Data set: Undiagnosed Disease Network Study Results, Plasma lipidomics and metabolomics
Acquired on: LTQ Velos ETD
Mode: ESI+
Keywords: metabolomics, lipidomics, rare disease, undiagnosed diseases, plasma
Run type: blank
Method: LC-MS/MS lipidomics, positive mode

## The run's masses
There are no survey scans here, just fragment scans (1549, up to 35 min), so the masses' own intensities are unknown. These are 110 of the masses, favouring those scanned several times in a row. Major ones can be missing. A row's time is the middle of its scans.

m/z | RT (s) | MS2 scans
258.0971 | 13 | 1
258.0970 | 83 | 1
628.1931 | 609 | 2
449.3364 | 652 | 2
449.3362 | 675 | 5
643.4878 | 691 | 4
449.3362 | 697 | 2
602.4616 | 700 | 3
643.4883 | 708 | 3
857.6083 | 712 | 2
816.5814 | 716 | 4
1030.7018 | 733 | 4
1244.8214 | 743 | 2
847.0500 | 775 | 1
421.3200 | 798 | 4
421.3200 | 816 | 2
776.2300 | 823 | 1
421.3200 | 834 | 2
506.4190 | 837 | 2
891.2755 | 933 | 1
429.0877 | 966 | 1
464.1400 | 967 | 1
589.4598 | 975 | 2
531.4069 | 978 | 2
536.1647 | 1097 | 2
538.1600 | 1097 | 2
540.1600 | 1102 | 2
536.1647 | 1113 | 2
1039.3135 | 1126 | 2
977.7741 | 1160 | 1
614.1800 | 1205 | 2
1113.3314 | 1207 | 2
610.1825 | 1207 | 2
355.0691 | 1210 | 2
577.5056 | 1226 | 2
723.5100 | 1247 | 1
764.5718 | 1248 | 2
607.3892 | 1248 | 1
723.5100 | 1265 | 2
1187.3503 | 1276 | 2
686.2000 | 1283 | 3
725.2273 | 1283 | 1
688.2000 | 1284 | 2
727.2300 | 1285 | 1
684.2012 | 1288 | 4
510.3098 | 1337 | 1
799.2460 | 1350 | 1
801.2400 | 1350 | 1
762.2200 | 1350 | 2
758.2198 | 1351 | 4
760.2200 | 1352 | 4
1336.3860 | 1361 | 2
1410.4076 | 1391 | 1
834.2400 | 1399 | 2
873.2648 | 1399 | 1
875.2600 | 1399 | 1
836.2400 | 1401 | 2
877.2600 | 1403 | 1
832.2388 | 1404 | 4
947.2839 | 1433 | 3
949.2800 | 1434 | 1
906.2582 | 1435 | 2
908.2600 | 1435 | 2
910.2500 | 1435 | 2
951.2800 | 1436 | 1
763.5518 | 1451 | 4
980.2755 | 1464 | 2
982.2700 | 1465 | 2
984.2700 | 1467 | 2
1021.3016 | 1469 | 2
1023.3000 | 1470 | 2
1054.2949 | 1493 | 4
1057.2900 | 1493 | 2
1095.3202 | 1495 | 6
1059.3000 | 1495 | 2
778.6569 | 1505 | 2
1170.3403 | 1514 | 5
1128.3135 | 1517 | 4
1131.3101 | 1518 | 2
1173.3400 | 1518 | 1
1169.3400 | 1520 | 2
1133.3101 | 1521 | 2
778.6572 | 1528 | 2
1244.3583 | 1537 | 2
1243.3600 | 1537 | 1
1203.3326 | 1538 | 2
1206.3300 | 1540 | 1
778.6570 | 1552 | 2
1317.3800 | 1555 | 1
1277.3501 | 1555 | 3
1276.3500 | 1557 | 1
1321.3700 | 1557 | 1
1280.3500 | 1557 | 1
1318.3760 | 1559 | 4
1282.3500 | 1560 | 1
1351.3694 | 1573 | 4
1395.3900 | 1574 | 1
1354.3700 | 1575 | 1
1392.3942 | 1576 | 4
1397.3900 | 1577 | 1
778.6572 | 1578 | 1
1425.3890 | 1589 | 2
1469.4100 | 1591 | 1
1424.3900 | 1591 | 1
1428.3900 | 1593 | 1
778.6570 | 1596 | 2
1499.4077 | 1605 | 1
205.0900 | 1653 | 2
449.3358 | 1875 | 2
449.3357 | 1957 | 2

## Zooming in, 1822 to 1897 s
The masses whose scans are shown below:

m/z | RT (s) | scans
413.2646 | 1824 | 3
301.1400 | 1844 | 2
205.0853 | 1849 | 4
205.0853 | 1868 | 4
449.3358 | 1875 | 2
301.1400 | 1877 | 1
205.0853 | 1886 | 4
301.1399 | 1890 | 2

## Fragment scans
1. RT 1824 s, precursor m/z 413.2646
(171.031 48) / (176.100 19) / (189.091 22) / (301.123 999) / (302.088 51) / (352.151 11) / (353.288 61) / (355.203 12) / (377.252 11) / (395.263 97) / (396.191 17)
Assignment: Best ion formula, uncertain: C24H38NaO4+. This ion alone may not settle the call.

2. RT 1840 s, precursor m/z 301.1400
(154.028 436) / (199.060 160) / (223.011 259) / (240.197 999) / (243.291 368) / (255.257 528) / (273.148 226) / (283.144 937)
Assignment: Best ion formula, uncertain: C16H22NaO4+. This scan alone may not settle the call.

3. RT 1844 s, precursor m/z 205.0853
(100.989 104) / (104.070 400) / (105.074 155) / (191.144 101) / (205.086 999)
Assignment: Best ion formula, uncertain: C12H13O3+. This scan alone may not settle the call.

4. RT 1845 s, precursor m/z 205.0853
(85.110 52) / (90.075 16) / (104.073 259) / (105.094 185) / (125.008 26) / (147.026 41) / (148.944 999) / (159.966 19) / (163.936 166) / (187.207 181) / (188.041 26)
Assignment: Best ion formula, uncertain: C12H13O3+. This scan alone may not settle the call. Some main peaks are unassigned, so the spectrum may be mixed.

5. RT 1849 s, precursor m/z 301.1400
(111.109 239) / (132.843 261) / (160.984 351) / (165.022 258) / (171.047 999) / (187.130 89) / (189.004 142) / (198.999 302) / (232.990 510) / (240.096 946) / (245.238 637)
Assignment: Best ion formula, uncertain: C16H22NaO4+. This scan alone may not settle the call.

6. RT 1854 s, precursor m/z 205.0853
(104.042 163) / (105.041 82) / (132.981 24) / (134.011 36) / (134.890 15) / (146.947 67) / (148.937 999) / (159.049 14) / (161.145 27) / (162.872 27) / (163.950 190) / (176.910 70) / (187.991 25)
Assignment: Best ion formula, uncertain: C12H13O3+. This scan alone may not settle the call. Some main peaks are unassigned, so the spectrum may be mixed.

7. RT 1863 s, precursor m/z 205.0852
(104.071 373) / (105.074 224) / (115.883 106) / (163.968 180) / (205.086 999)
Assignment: Best ion formula, uncertain: C12H13O3+. This scan alone may not settle the call.

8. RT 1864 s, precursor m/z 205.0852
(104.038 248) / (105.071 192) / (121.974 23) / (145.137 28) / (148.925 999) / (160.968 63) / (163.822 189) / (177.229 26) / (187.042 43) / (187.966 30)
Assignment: Best ion formula, uncertain: C12H13O3+. This scan alone may not settle the call. Some main peaks are unassigned, so the spectrum may be mixed.

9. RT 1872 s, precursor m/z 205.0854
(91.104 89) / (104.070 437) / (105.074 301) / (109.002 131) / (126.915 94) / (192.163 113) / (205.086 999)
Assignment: Best ion formula, uncertain: C12H13O3+. This scan alone may not settle the call.

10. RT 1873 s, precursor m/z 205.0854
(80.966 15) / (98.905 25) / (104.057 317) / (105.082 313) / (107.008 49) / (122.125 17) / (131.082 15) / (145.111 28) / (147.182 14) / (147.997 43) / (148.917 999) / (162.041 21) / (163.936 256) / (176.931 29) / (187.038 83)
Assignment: Best ion formula, uncertain: C12H13O3+. This scan alone may not settle the call. Some main peaks are unassigned, so the spectrum may be mixed.

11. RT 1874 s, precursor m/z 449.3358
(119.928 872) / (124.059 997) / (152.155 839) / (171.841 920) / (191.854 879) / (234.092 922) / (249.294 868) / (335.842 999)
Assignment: Best ion formula, uncertain: C26H45N2O4+. This scan alone may not settle the call.

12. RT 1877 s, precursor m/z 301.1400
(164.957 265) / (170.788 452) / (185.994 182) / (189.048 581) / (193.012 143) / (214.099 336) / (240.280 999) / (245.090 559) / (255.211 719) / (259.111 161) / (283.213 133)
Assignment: Best ion formula, uncertain: C16H22NaO4+. This scan alone may not settle the call.

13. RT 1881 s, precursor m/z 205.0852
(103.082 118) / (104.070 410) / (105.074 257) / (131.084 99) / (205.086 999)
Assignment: Best ion formula, uncertain: C12H13O3+. This scan alone may not settle the call.

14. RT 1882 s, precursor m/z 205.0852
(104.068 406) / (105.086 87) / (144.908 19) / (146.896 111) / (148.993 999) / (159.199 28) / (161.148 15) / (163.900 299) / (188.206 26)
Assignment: Best ion formula, uncertain: C12H13O3+. This scan alone may not settle the call. Some main peaks are unassigned, so the spectrum may be mixed.

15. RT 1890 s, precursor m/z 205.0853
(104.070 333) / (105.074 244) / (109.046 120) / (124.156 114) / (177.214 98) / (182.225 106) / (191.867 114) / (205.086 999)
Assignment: Best ion formula, uncertain: C12H13O3+. This scan alone may not settle the call.

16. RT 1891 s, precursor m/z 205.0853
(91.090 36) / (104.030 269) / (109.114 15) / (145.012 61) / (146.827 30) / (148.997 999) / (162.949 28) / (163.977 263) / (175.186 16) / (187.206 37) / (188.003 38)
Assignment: Best ion formula, uncertain: C12H13O3+. This scan alone may not settle the call. Some main peaks are unassigned, so the spectrum may be mixed.

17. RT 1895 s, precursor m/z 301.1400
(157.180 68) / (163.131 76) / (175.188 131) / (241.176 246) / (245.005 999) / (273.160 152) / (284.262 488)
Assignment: Best ion formula, uncertain: C16H22NaO4+. This scan alone may not settle the call.

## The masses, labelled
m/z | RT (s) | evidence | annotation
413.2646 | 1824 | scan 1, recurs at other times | tentatively C24H38NaO4+ (perhaps background, or a peak's tail)
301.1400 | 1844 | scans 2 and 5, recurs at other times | tentatively C16H22NaO4+ (perhaps background, or a peak's tail)
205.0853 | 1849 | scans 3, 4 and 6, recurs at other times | tentatively C12H13O3+ (perhaps background, or a peak's tail)
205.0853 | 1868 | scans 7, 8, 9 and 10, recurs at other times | tentatively C12H13O3+ (perhaps background, or a peak's tail)
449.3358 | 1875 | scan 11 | tentatively C26H45N2O4+
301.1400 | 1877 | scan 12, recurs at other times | tentatively C16H22NaO4+ (perhaps background, or a peak's tail)
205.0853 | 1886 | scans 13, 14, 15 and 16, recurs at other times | tentatively C12H13O3+ (perhaps background, or a peak's tail)
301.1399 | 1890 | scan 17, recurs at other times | tentatively C16H22NaO4+ (perhaps background, or a peak's tail)